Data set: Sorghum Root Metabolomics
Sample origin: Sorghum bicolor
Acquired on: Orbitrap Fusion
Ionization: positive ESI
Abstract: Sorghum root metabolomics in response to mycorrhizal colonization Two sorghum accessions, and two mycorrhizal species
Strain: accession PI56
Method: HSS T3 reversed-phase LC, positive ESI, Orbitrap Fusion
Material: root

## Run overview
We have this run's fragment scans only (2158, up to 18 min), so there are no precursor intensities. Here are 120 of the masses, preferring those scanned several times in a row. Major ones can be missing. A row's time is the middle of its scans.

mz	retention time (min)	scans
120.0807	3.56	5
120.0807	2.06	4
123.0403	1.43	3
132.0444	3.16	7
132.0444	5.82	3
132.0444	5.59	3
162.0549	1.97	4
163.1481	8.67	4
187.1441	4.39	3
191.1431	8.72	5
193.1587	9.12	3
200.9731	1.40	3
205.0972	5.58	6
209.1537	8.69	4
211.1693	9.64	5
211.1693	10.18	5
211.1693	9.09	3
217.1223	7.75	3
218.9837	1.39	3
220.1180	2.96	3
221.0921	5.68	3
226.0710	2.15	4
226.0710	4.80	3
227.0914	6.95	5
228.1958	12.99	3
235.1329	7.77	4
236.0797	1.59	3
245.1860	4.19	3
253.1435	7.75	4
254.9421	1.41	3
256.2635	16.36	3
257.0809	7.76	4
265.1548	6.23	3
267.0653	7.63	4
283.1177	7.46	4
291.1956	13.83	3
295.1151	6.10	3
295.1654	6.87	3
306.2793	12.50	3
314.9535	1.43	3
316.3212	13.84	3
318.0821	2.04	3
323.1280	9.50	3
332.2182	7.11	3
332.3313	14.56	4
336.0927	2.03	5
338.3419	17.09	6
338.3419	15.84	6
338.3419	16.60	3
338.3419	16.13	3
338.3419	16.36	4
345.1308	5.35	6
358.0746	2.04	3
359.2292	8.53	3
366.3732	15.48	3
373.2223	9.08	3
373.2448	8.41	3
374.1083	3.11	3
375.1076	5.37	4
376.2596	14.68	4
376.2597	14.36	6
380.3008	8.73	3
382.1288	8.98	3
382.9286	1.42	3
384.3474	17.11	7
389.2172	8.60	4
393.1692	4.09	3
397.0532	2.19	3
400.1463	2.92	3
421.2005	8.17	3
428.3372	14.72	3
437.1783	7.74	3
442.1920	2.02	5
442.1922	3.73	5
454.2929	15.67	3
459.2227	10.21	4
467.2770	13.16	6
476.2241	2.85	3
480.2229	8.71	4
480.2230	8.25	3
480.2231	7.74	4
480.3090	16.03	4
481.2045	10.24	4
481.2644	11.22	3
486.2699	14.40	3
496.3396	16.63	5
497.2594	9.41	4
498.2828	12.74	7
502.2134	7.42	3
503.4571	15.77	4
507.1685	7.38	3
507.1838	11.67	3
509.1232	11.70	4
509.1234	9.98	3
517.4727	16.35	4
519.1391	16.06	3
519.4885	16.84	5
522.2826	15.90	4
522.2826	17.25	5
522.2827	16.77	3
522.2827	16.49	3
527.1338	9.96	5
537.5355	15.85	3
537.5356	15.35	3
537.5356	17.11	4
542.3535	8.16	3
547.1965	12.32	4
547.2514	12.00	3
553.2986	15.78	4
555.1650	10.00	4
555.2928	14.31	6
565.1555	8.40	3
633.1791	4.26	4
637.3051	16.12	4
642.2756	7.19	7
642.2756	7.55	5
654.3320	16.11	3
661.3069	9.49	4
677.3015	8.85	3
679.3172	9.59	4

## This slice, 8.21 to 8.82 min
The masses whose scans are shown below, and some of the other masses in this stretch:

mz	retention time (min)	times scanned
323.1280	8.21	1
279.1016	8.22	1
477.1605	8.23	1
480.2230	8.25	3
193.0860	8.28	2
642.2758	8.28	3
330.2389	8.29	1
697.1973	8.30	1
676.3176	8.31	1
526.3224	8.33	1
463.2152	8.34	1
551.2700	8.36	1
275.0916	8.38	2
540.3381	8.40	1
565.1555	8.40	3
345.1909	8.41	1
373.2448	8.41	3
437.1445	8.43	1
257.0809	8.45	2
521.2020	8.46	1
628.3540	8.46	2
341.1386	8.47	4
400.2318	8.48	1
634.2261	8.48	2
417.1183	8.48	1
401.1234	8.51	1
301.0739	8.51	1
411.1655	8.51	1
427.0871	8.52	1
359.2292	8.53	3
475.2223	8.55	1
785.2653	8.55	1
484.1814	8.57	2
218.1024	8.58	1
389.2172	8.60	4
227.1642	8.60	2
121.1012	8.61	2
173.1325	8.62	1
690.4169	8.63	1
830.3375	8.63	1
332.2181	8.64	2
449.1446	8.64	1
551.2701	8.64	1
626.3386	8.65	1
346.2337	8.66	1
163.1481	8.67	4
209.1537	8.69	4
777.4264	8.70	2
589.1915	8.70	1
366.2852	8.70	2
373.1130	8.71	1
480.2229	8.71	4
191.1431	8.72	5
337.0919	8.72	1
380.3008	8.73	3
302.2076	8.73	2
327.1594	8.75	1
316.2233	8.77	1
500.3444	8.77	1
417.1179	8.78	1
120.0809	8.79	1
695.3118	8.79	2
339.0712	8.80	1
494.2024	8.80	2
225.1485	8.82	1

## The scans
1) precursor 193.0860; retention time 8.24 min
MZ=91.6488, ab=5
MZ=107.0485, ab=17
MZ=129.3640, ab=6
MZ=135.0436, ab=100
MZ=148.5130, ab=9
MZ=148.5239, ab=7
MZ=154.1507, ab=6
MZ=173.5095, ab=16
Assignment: Likely formula C11H12O3 ([M+H]+, ion C11H13O3+). (p = 0.89).
Peak assignments:
  107.0485: C7H7O+
  135.0436: C8H7O2+
Possible structures for C11H12O3 [M+H]+ (probability):
  Piperonyl acetone, CC(=O)CCc1ccc2c(c1)OCO2: 33%
  Helional, CC(C=O)Cc1ccc2c(c1)OCO2: 5%
  not listed: 62%

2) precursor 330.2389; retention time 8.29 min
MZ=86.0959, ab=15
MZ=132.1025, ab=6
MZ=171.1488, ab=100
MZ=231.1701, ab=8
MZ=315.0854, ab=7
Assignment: Tentatively Val-Val-Ile, CCC(C)C(NC(=O)C(NC(=O)C(N)C(C)C)C(C)C)C(=O)O or a related isomer (C16H31N3O4, [M+H]+). (p = 0.51).
Peak assignments:
  86.0959: C5H12N+
  171.1488: C9H19N2O+
  231.1701: C11H23N2O3+
Possible structures for C16H31N3O4 [M+H]+ (probability):
  Val-Val-Ile, CCC(C)C(NC(=O)C(NC(=O)C(N)C(C)C)C(C)C)C(=O)O: 38%
  CCC(NC(=O)C(N)C(C)CC)C(=O)NC(C(=O)O)C(C)CC (in silico): 3%
  not listed: 59%

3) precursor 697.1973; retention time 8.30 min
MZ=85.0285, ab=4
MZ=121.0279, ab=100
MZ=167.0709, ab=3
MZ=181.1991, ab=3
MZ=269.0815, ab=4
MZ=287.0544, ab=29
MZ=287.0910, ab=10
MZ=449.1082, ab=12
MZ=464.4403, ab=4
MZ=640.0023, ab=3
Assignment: Tentative composition C31H37O18+. (p = 0.56).
Peak assignments:
  121.0279: C7H5O2+
  287.0544: C15H11O6+
  287.0910: C16H15O5+

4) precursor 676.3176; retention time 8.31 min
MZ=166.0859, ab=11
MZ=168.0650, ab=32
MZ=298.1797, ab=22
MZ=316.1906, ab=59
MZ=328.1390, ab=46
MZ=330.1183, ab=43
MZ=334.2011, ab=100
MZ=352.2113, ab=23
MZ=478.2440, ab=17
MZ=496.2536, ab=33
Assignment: Losses from the precursor: C12H20O10 to 352.2113. Small ions: 168.0650 C8H10NO3+, 166.0859 C9H12NO2+. No confident formula. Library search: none.

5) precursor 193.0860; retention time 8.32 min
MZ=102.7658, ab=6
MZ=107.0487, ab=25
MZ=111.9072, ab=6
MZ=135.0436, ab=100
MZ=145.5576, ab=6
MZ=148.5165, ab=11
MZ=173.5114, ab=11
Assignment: Likely formula C11H12O3 ([M+H]+, ion C11H13O3+). (p = 0.91).
Peak assignments:
  107.0487: C7H7O+
  135.0436: C8H7O2+
Possible structures for C11H12O3 [M+H]+ (probability):
  Piperonyl acetone, CC(=O)CCc1ccc2c(c1)OCO2: 33%
  Helional, CC(C=O)Cc1ccc2c(c1)OCO2: 7%
  not listed: 60%

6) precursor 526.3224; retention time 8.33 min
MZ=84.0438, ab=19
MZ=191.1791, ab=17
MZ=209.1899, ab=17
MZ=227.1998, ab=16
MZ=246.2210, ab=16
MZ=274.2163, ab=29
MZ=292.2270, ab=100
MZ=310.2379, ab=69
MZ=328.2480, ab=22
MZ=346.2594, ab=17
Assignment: Likely formula C24H47NO11 ([M+H]+, ion C24H48NO11+).

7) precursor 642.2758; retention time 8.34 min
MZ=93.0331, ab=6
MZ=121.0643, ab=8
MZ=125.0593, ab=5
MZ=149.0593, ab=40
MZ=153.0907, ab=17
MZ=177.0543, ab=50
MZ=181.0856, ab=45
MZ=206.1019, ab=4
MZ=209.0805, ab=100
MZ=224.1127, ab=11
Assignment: Likely formula C30H40O14 ([M+NH4]+, ion C30H44NO14+). (p = 0.90).
Peak assignments:
  93.0331: C6H5O+
  121.0643: C8H9O+
  125.0593: C7H9O2+
  149.0593: C9H9O2+
  153.0907: C9H13O2+
  177.0543: C10H9O3+
  181.0856: C10H13O3+
  209.0805: C11H13O4+
  224.1127: C8H18NO6+

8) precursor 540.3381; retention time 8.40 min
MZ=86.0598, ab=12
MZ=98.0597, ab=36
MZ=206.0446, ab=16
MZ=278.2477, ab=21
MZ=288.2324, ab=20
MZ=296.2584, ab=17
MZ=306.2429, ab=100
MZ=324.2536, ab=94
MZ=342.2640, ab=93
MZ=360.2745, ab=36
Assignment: Tentative composition C25H50NO11+.

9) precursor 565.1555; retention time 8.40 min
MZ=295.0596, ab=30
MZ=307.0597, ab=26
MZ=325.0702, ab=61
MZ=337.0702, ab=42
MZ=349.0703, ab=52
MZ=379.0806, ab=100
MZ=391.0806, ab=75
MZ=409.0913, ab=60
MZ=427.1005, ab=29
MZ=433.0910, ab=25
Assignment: Composition C26H29O14+; not identified further.

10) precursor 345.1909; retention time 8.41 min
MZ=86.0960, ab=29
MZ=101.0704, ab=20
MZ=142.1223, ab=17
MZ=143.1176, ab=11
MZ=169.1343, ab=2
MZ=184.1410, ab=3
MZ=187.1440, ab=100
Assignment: Small ions: 143.1176 C7H15N2O+, 142.1223 C8H16NO+, 101.0704 C4H9N2O+, 86.0960 C5H12N+. No confident formula. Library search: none.

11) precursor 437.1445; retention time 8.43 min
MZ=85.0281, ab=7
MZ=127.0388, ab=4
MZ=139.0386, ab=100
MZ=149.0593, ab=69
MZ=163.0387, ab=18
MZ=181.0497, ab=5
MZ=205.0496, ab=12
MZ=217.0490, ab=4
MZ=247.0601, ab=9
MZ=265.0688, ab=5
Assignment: Tentatively OCC1OC(Oc2cc(O)c3c(c2)OC(c2ccc(O)cc2)C(O)C3)C(O)C(O)C1O or a related isomer (C21H24O10, [M+H]+). (p = 0.57).
Peak assignments:
  85.0281: C4H5O2+
  139.0386: C7H7O3+
  149.0593: C9H9O2+
  163.0387: C9H7O3+
  181.0497: C9H9O4+
  205.0496: C11H9O4+
  247.0601: C13H11O5+
  265.0688: C13H13O6+

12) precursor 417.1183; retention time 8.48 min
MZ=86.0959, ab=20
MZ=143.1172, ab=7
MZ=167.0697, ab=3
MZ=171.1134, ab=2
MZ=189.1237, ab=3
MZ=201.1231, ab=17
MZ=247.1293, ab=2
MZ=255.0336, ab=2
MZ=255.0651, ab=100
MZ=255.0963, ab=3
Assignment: Losses from the precursor: C6H10O5 to 255.0651. Small ions: 143.1172 C7H15N2O+, 86.0959 C5H12N+. No confident formula. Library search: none.

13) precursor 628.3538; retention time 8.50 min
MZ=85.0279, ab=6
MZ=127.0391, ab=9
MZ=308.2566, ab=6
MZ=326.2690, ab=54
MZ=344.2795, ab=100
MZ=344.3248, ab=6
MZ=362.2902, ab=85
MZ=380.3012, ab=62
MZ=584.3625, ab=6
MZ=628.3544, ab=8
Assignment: Tentative composition C28H54NO14+.

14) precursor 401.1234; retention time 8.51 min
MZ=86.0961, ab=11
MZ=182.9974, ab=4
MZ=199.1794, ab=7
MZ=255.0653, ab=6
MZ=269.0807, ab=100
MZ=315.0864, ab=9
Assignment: Losses from the precursor: C5H8O4 to 269.0807. Small ions: 86.0961 C5H12N+. No confident formula. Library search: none.

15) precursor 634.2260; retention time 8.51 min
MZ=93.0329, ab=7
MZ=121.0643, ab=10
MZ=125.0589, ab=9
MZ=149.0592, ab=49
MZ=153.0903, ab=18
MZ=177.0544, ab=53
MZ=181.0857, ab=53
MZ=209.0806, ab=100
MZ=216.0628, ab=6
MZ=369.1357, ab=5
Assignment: Small ions: 125.0589 C7H9O2+, 121.0643 C8H9O+, 93.0329 C6H5O+. Ranked ion formulas (unconfirmed): C32H37NNaO11+, score 0.26. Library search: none.

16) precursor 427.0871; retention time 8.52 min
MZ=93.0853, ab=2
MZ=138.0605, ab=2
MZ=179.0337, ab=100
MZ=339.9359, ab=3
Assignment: Tentative composition C18H19O12+. (p = 0.78).
Peak assignments:
  179.0337: C9H7O4+
Possible structures for C18H18O12 [M+H]+ (probability):
  O=C(O)CC(=O)OCC1OC(Oc2cc3ccc(=O)oc3cc2O)C(O)C(O)C1O: 23%
  not listed: 77%

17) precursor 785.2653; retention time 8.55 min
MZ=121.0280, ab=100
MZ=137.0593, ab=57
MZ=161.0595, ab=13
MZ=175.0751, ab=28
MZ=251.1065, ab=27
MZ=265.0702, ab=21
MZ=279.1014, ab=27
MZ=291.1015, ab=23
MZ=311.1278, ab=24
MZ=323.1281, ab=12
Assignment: Small ions: 137.0593 C8H9O2+. No confident formula. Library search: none.

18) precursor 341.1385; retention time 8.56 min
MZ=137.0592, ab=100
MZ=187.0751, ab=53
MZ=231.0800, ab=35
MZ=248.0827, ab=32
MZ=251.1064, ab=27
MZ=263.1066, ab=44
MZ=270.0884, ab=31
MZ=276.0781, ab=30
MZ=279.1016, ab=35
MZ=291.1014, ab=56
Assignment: Tentatively pinoresinol, COc1cc(C2OCC3C(c4ccc(O)c(OC)c4)OCC23)ccc1O or a related isomer (C20H22O6, [M+H-H2O]+). (p = 0.68).
Peak assignments:
  137.0592: C8H9O2+
  187.0751: C12H11O2+
  231.0800: C17H11O+
  248.0827: C17H12O2+•
  251.1064: C17H15O2+
  263.1066: C18H15O2+
  270.0884: C16H14O4+•
  291.1014: C19H15O3+
Possible structures for C20H22O6 [M+H-H2O]+ (probability):
  pinoresinol, COc1cc(C2OCC3C(c4ccc(O)c(OC)c4)OCC23)ccc1O: 44%
  COc1cc(C2c3cc(O)c(OC)cc3CC3C(O)OCC23)ccc1O: 8%
  COc1cc(C2c3cc(O)c(OC)cc3C(O)C3COCC23)ccc1O: 7%
  not listed: 41%

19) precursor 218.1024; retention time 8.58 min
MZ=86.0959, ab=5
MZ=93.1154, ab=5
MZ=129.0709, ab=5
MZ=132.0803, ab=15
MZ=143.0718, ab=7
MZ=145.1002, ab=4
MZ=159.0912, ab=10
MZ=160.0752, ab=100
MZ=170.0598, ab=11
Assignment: No confident formula. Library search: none.

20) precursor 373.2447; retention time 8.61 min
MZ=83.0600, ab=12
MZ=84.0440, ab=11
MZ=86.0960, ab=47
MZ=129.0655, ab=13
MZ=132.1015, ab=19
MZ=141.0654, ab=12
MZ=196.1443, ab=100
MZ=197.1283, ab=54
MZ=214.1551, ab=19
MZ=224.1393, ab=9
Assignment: Likely formula C17H32N4O5 ([M+H]+, ion C17H33N4O5+). (p = 1.00). Class: Carboxylic acids and derivatives.
Peak assignments:
  83.0600: C4H7N2+
  84.0440: C4H6NO+
  86.0960: C5H12N+
  129.0655: C5H9N2O2+
  132.1015: C6H14NO2+
  141.0654: C6H9N2O2+
  196.1443: C10H18N3O+
  197.1283: C10H17N2O2+
  214.1551: C10H20N3O2+
  224.1393: C11H18N3O2+
Possible structures for C17H32N4O5 [M+H]+ (probability):
  Gln-Ile-Leu, CCC(C)C(NC(=O)C(N)CCC(N)=O)C(=O)NC(CC(C)C)C(=O)O: 13%
  Gln-Leu-Leu, CC(C)CC(NC(=O)C(CC(C)C)NC(=O)C(N)CCC(N)=O)C(=O)O: 12%
  Gln-Leu-Ile, CCC(C)C(NC(=O)C(CC(C)C)NC(=O)C(N)CCC(N)=O)C(=O)O: 8%
  Gln-Ile-Ile, CCC(C)C(NC(=O)C(NC(=O)C(N)CCC(N)=O)C(C)CC)C(=O)O: 6%
  not listed: 61%

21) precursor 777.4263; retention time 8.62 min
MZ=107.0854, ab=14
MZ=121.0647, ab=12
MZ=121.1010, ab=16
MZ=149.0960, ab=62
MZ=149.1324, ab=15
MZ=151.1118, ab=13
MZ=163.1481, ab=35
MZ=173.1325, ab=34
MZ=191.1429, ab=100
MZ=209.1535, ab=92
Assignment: Small ions: 149.1324 C11H17+, 121.1010 C9H13+, 121.0647 C8H9O+, 107.0854 C8H11+. No confident formula. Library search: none.

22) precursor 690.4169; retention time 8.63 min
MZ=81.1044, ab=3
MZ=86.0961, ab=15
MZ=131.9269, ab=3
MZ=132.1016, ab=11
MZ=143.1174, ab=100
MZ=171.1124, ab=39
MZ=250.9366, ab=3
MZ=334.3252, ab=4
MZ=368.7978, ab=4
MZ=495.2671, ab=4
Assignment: Small ions: 171.1124 C8H15N2O2+, 143.1174 C7H15N2O+, 132.1016 C6H14NO2+, 86.0961 C5H12N+. No confident formula. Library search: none.

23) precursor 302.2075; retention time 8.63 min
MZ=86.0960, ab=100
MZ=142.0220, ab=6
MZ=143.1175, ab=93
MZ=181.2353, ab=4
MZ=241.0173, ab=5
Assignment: Likely formula C14H27N3O4 ([M+H]+, ion C14H28N3O4+). (p = 0.86).
Peak assignments:
  86.0960: C5H12N+
  143.1175: C7H15N2O+

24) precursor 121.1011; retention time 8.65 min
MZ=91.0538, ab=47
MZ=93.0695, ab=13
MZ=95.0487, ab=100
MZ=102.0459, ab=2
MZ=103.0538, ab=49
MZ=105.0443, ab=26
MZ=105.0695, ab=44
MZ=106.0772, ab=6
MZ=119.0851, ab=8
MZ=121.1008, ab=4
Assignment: Composition C9H13+; not identified further. Much of the strong signal is not assigned to this ion.

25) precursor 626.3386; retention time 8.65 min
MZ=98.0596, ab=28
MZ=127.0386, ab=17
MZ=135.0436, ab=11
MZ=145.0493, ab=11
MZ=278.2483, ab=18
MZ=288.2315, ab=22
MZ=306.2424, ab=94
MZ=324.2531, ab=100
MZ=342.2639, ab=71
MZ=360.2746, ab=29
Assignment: Small ions: 145.0493 C6H9O4+, 127.0386 C6H7O3+, 98.0596 C5H8NO+. No confident formula. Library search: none.

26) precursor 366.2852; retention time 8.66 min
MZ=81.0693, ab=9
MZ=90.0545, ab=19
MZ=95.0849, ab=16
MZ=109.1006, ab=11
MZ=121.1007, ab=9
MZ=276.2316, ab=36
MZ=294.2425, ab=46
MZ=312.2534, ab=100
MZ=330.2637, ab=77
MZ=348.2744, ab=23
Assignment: Likely formula C18H39NO6 ([M+H]+, ion C18H40NO6+).

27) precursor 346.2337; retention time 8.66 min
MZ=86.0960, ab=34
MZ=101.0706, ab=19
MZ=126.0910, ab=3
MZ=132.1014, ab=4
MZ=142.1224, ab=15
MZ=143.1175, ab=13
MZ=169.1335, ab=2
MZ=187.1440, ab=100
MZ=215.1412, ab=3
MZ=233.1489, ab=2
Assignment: Likely formula C16H31N3O5 ([M+H]+, ion C16H32N3O5+). (p = 0.98).
Peak assignments:
  86.0960: C5H12N+
  101.0706: C4H9N2O+
  142.1224: C8H16NO+
  143.1175: C7H15N2O+
  187.1440: C9H19N2O2+
Possible structures for C16H31N3O5 [M+H]+ (probability):
  Thr-Ile-Leu, CCC(C)C(NC(=O)C(N)C(C)O)C(=O)NC(CC(C)C)C(=O)O: 10%
  Thr-Ile-Ile, CCC(C)C(NC(=O)C(NC(=O)C(N)C(C)O)C(C)CC)C(=O)O: 8%
  Thr-Leu-Ile, CCC(C)C(NC(=O)C(CC(C)C)NC(=O)C(N)C(C)O)C(=O)O: 5%
  Thr-Leu-Leu, CC(C)CC(NC(=O)C(CC(C)C)NC(=O)C(N)C(C)O)C(=O)O: 4%
  not listed: 73%

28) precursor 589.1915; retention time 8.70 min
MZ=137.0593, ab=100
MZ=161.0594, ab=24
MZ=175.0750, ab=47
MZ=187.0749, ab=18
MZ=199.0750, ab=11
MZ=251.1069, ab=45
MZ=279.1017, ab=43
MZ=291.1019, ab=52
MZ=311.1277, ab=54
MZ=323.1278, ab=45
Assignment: Composition C29H33O13+; not identified further.

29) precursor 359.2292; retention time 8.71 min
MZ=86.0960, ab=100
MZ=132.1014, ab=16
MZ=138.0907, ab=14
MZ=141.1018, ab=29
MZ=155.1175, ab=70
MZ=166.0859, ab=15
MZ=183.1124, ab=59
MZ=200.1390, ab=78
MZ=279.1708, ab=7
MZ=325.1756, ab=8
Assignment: Tentatively Asn-Leu-Ile, CCC(C)C(NC(=O)C(CC(C)C)NC(=O)C(N)CC(N)=O)C(=O)O or a related isomer (C16H30N4O5, [M+H]+). (p = 0.52).
Peak assignments:
  86.0960: C5H12N+
  132.1014: C6H14NO2+
  138.0907: C8H12NO+
  141.1018: C7H13N2O+
  155.1175: C8H15N2O+
  166.0859: C9H12NO2+
  183.1124: C9H15N2O2+
  200.1390: C9H18N3O2+

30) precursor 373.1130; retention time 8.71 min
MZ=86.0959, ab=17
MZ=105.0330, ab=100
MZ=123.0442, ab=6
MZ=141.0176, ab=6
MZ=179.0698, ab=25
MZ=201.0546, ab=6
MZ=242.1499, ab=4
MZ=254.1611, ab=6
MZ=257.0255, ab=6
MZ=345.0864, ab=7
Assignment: Small ions: 141.0176 C6H5O4+, 86.0959 C5H12N+. No confident formula. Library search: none.

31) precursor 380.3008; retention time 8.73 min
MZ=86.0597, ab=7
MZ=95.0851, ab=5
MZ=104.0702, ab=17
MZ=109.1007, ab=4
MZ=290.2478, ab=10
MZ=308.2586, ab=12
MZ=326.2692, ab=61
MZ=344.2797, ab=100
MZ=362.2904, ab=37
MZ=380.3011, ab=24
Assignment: Likely formula C19H41NO6 ([M+H]+, ion C19H42NO6+).

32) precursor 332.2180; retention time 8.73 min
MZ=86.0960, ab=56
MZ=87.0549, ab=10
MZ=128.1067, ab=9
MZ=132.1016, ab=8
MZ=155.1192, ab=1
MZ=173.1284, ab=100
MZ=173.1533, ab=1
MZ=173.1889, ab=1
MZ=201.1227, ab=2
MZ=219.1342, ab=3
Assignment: Likely formula C15H29N3O5 ([M+H]+, ion C15H30N3O5+). (p = 0.99).
Peak assignments:
  86.0960: C5H12N+
  87.0549: C3H7N2O+
  128.1067: C7H14NO+
  132.1016: C6H14NO2+
  173.1284: C8H17N2O2+
Possible structures for C15H29N3O5 [M+H]+ (probability):
  Ser-Ile-Ile, CCC(C)C(NC(=O)C(NC(=O)C(N)CO)C(C)CC)C(=O)O: 16%
  Ser-Ile-Leu, CCC(C)C(NC(=O)C(N)CO)C(=O)NC(CC(C)C)C(=O)O: 10%
  Ser-Leu-Leu, CC(C)CC(NC(=O)C(CC(C)C)NC(=O)C(N)CO)C(=O)O: 4%
  Ser-Leu-Ile, CCC(C)C(NC(=O)C(CC(C)C)NC(=O)C(N)CO)C(=O)O: 4%
  not listed: 66%

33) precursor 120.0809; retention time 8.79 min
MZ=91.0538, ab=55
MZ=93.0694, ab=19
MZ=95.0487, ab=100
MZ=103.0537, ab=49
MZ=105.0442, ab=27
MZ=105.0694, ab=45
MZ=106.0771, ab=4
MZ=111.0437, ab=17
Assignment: Composition C8H10N+; not identified further.

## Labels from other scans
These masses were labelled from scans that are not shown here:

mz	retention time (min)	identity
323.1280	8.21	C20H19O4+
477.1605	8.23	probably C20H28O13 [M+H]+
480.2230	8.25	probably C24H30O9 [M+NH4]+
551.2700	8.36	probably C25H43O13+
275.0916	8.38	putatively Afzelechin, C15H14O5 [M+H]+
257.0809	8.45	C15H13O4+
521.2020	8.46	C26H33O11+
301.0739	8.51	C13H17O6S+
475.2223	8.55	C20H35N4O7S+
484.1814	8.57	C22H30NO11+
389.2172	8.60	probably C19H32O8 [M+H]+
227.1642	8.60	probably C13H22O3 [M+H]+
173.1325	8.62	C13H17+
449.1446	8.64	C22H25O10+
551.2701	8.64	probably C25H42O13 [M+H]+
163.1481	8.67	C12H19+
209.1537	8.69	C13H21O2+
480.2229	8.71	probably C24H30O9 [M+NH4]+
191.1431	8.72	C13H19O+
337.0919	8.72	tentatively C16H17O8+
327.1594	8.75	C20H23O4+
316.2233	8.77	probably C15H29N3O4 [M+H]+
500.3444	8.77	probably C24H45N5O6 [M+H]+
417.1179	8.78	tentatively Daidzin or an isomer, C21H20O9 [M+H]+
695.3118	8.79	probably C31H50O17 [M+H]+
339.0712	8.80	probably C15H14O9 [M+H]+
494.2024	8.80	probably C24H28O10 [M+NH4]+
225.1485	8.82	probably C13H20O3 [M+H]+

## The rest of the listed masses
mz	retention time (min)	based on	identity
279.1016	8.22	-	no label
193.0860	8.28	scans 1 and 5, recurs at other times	probably C11H12O3 [M+H]+ (perhaps background, or a peak's tail)
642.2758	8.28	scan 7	probably C30H40O14 [M+NH4]+
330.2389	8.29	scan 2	tentatively Val-Val-Ile or an isomer, C16H31N3O4 [M+H]+
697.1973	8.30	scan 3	tentatively C31H37O18+
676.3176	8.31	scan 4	no label
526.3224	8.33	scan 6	probably C24H47NO11 [M+H]+
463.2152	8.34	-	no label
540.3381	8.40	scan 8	tentatively C25H50NO11+
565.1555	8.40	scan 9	probably C26H29O14+
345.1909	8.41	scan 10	no label
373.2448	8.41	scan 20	probably C17H32N4O5 [M+H]+
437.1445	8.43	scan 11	tentatively OCC1OC(Oc2cc(O)c3c(c2)OC(c2ccc(O)cc2)C(O)C3)C(O)C(O)C1O or an isomer, C21H24O10 [M+H]+
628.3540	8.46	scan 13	tentatively C28H54NO14+
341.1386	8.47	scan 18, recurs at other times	tentatively pinoresinol or an isomer, C20H22O6 [M+H-H2O]+ (perhaps background, or a peak's tail)
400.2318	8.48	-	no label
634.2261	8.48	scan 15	no label
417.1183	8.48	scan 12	no label
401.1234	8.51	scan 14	no label
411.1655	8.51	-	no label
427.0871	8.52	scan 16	tentatively C18H19O12+
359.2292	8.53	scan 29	tentatively Asn-Leu-Ile or an isomer, C16H30N4O5 [M+H]+
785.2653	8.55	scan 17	no label
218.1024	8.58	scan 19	no label
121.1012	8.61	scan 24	probably C9H13+ (the spectrum may be mixed)
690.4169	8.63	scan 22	no label
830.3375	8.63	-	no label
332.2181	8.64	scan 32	probably C15H29N3O5 [M+H]+
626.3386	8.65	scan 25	no label
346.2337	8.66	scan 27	probably C16H31N3O5 [M+H]+
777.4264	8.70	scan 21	no label
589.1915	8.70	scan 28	probably C29H33O13+
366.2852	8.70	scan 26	probably C18H39NO6 [M+H]+
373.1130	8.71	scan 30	no label
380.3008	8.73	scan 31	probably C19H41NO6 [M+H]+
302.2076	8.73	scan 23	probably C14H27N3O4 [M+H]+
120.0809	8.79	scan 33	probably C8H10N+